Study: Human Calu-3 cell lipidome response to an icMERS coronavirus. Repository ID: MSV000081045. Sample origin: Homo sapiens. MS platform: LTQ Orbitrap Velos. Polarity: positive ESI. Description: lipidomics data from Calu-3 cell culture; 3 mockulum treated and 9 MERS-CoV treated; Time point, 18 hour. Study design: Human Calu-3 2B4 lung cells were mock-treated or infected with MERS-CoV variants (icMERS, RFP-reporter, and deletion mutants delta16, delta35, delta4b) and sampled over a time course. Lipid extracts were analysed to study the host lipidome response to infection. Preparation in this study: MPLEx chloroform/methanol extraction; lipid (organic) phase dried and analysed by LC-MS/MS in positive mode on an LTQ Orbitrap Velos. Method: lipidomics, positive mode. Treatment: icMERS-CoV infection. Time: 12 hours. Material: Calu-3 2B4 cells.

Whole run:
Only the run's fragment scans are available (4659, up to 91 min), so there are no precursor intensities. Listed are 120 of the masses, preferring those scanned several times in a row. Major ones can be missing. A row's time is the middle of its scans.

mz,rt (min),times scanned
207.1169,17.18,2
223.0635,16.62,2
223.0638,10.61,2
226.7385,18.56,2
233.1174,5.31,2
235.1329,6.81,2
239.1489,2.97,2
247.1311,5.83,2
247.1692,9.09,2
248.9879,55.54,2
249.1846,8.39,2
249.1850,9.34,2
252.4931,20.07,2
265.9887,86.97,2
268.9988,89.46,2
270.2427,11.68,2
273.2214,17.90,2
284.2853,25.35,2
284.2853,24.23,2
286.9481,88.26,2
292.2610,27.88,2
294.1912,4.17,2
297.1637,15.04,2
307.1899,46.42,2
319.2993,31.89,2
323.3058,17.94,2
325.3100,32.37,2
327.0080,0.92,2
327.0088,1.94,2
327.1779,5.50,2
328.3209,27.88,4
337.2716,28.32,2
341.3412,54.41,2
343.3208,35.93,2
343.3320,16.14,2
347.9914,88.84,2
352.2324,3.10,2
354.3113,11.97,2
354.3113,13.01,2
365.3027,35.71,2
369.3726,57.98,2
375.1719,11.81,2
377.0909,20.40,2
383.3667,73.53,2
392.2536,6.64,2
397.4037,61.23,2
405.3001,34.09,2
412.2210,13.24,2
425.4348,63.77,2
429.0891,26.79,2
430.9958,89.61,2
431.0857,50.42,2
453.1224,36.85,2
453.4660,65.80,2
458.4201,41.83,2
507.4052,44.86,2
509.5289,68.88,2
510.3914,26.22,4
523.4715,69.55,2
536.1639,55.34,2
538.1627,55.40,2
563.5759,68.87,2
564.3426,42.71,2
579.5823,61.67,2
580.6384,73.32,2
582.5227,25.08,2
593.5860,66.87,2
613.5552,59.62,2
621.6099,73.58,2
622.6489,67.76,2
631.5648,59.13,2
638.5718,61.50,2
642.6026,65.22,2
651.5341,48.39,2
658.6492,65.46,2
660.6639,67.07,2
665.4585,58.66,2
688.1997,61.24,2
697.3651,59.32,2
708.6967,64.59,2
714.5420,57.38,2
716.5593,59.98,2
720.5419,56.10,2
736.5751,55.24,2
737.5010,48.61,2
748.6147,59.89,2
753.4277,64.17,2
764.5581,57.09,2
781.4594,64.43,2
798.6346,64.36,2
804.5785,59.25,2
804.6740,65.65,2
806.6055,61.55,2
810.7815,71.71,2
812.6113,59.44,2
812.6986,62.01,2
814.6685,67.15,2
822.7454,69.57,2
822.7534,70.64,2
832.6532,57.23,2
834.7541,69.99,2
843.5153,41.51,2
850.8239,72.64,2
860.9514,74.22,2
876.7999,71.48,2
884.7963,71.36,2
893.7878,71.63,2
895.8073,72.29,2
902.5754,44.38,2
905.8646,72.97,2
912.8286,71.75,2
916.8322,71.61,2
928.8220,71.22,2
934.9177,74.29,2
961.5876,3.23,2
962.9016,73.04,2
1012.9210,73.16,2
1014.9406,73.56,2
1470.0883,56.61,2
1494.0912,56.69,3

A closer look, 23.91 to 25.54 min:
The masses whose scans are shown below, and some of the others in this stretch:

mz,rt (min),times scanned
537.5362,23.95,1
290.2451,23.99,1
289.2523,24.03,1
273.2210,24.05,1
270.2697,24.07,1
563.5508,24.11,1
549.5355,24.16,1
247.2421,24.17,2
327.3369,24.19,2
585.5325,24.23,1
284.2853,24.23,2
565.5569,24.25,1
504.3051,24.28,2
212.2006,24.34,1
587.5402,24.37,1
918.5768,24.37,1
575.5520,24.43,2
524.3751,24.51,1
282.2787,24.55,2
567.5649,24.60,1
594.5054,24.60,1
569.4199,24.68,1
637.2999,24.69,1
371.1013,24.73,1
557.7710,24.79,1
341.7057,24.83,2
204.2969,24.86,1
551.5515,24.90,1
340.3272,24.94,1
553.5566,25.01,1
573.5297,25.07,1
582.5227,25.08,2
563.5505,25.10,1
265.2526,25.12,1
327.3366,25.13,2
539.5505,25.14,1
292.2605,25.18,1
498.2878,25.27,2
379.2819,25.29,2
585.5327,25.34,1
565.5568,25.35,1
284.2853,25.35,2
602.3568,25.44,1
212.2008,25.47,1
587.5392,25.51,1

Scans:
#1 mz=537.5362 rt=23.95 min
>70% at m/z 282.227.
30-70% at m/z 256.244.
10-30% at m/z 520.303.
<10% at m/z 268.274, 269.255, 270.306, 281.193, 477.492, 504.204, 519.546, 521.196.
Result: Ion formula probably C34H69N2O2+. A better scan would help confirm this.

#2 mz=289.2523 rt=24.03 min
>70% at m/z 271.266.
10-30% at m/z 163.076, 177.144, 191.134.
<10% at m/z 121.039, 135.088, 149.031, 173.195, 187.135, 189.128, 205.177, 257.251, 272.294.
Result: The ion is C20H33O+. A better scan would help confirm this. Much of the strong signal is not assigned to this ion.

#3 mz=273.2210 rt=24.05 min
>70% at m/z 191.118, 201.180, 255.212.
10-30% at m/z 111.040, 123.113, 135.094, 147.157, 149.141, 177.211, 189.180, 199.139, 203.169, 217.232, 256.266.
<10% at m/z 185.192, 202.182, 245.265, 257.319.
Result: Ion formula probably C19H29O+.

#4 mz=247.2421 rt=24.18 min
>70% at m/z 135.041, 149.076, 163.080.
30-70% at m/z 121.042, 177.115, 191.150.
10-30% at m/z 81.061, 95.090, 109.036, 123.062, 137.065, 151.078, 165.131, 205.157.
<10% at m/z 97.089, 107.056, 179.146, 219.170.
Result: The ion is C18H31+. A better scan would help confirm this. Much of the strong signal is not assigned to this ion.

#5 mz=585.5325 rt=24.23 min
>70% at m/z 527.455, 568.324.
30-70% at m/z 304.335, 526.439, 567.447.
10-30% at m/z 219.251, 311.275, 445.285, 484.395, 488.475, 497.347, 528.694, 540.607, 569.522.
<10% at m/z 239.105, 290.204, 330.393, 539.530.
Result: The ion is C36H70N2NaO2+. Another ion of the same compound would help confirm this. Much of the strong signal is not assigned to this ion.

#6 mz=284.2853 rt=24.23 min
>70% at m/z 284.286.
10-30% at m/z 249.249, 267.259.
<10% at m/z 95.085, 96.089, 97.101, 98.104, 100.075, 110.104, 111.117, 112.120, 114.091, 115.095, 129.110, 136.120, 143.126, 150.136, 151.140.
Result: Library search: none. Formula: undetermined. Neutral losses: NH3 to 267.259, H2O + NH3 to 249.249.

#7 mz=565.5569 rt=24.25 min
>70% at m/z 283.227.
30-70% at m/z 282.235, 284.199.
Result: Ion formula probably C36H71N2O2+. The selected precursor is its M+2 isotope peak.

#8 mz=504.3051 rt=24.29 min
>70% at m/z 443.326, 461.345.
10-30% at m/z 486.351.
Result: Ion formula probably C23H48NNaO7P+. A better scan would help confirm this.

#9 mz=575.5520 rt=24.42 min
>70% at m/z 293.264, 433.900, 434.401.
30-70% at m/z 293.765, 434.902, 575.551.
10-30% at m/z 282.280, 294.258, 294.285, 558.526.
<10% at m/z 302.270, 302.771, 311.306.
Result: Ion formula probably C37H71N2O2+. A better scan would help confirm this. Much of the strong signal is not assigned to this ion.

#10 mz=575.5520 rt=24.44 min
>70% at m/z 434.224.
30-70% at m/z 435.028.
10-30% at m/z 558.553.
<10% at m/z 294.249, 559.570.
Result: Ion formula probably C37H71N2O2+. A better scan would help confirm this. Much of the strong signal is not assigned to this ion.

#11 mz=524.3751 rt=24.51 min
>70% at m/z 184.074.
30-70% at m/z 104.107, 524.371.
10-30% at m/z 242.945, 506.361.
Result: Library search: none. Candidate ion formulas, none certain: C33H50NO4+, score 0.55; C30H54NO4S+, score 0.11. If right, neutral C33H49NO4, [M+H]+. Under C33H50NO4+: assigned product ions: 506.361 C33H48NO3+, 104.107 C5H14NO+.

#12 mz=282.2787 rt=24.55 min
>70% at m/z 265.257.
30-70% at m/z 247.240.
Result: The ion is C18H36NO+. Much of the strong signal is not assigned to this ion.

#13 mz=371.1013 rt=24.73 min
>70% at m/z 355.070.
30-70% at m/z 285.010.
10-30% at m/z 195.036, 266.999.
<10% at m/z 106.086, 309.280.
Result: Reads as siloxane background ion. (p = 0.95)

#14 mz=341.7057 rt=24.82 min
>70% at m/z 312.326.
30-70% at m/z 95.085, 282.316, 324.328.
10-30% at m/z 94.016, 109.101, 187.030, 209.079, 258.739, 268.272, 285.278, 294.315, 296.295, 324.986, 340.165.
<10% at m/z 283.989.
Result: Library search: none. Formula: undetermined. By mass alone: 109.101 C8H13+, 95.085 C7H11+.

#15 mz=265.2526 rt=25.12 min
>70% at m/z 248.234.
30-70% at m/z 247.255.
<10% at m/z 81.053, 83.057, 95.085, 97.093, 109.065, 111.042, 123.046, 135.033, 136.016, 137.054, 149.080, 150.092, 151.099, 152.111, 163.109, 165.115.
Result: The ion is C18H33O+. A better scan would help confirm this.

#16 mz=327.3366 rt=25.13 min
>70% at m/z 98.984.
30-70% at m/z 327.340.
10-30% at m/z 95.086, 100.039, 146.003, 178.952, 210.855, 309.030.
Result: The ion is C20H43N2O+. A better scan would help confirm this.

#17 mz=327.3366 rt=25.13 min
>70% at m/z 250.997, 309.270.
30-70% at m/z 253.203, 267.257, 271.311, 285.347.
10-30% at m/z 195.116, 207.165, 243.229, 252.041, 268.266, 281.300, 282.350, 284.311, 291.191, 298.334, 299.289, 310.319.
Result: The ion is C20H43N2O+. A better scan would help confirm this. Much of the strong signal is not assigned to this ion.

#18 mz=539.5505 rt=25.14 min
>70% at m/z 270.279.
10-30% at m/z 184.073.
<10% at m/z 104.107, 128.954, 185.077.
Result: Ion formula probably C34H71N2O2+. (p = 0.73).
Peaks: 270.279 C17H36NO+ | 104.107 C5H14NO+

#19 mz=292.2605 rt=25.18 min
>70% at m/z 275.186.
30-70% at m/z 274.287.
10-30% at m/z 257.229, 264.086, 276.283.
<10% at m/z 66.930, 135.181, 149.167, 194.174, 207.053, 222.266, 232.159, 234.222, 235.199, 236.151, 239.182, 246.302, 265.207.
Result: Ion formula probably C17H35NNaO+. Another ion of the same compound would help confirm this.

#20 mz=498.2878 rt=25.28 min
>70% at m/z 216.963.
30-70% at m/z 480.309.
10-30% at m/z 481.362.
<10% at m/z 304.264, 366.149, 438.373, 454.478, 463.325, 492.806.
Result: Ion formula probably C26H44NO6S+. A better scan would help confirm this. Much of the strong signal is not assigned to this ion.

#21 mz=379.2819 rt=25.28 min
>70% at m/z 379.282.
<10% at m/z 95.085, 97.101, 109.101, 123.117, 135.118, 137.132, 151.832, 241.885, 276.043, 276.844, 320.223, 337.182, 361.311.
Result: Likely the lipid MG 18:1 (C21H40O4, [M+Na]+). Another ion of the same compound would help confirm this. (p = 0.86).
Peaks: 379.282 precursor | 137.132 C10H17+ | 135.118 C10H15+ | 123.117 C9H15+ | 109.101 C8H13+ | 97.101 C7H13+ | 95.085 C7H11+

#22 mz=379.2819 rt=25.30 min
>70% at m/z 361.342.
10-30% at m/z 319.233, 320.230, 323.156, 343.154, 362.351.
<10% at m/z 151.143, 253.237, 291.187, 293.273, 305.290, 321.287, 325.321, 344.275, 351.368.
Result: The ion is C21H40NaO4+. Another ion of the same compound would help confirm this.

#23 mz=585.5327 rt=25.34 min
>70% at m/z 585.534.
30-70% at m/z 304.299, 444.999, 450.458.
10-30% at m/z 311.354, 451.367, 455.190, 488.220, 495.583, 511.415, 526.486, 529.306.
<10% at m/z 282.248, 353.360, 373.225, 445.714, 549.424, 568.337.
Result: The ion is C36H70N2NaO2+. Another ion of the same compound would help confirm this.

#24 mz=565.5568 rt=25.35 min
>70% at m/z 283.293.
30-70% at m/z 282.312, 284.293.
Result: Ion formula probably C36H71N2O2+. The selected precursor is its M+2 isotope peak.

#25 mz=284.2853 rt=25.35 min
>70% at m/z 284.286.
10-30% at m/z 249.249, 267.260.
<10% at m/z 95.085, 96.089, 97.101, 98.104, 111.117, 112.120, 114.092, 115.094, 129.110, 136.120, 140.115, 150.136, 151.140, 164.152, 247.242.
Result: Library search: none. Formula: undetermined. Neutral losses: NH3 to 267.260, H2O + NH3 to 249.249.

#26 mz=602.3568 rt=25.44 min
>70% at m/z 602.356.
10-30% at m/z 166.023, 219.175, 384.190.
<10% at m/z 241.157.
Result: [M+Na]+ of C34H49N3O5, probably Cn1c(=O)n(Cc2cc(C(C)(C)C)c(O)c(C(C)(C)C)c2)c(=O)n(Cc2cc(C(C)(C)C)c(O)c(C(C)(C)C)c2)c1=O. (p = 0.77). Class: Benzene and substituted derivatives.
Chance of each structure for C34H49N3O5 [M+Na]+: Cn1c(=O)n(Cc2cc(C(C)(C)C)c(O)c(C(C)(C)C)c2)c(=O)n(Cc2cc(C(C)(C)C)c(O)c(C(C)(C)C)c2)c1=O: 0.77 | not listed: 0.23
Peaks: 602.356 precursor | 384.190 C19H27N3NaO4+ | 241.157 C15H22NaO+ | 219.175 C15H23O+ from *Cc1cc(C(C)(C)C)c(O)c(C(C)(C)C)c1 | 166.023 C4H5N3NaO3+

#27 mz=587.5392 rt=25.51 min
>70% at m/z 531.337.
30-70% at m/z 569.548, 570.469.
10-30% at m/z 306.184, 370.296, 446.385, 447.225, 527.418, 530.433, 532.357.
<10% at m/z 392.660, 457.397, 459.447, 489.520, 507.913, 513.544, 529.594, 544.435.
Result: Ion formula probably C39H71O3+. Another ion of the same compound would help confirm this. Much of the strong signal is not assigned to this ion.

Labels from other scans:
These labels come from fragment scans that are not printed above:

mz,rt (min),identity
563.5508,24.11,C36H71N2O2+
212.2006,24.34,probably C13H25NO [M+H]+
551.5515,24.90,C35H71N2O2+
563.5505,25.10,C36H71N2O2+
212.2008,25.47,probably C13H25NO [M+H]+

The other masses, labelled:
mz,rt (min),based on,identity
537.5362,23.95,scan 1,tentatively C34H69N2O2+
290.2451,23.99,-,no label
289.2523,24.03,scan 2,probably C20H33O+ (the spectrum may be mixed)
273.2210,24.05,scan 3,tentatively C19H29O+
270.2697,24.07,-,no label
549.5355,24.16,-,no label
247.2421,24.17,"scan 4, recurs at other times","probably C18H31+ (the spectrum may be mixed) (perhaps background, or a peak's tail)"
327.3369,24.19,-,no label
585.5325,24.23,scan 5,probably C36H70N2NaO2+ (the spectrum may be mixed)
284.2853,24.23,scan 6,no label
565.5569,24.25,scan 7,perhaps an isotope peak of C36H71N2O2+
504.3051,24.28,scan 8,tentatively C23H48NNaO7P+
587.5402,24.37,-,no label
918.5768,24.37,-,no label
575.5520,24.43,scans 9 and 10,tentatively C37H71N2O2+ (the spectrum may be mixed)
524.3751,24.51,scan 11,no label
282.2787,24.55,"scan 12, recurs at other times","probably C18H36NO+ (the spectrum may be mixed) (perhaps background, or a peak's tail)"
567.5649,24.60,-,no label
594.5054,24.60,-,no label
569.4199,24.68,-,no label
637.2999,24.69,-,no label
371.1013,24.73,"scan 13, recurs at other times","probably a siloxane background ion (perhaps background, or a peak's tail)"
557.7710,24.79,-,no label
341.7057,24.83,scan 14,no label
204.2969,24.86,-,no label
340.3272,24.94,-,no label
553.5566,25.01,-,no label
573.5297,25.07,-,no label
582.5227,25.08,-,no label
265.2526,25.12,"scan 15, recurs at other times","probably C18H33O+ (perhaps background, or a peak's tail)"
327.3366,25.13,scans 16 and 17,probably C20H43N2O+
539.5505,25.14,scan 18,tentatively C34H71N2O2+
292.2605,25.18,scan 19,tentatively C17H35NNaO+
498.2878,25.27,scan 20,tentatively C26H44NO6S+ (the spectrum may be mixed)
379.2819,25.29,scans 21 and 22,"likely MG 18:1, C21H40O4 [M+Na]+"
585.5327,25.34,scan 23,probably C36H70N2NaO2+
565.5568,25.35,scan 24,perhaps an isotope peak of C36H71N2O2+
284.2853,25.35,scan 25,no label
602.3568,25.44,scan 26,"likely Cn1c(=O)n(Cc2cc(C(C)(C)C)c(O)c(C(C)(C)C)c2)c(=O)n(Cc2cc(C(C)(C)C)c(O)c(C(C)(C)C)c2)c1=O, C34H49N3O5 [M+Na]+, usually a lab contaminant"
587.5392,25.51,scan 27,tentatively C39H71O3+ (the spectrum may be mixed)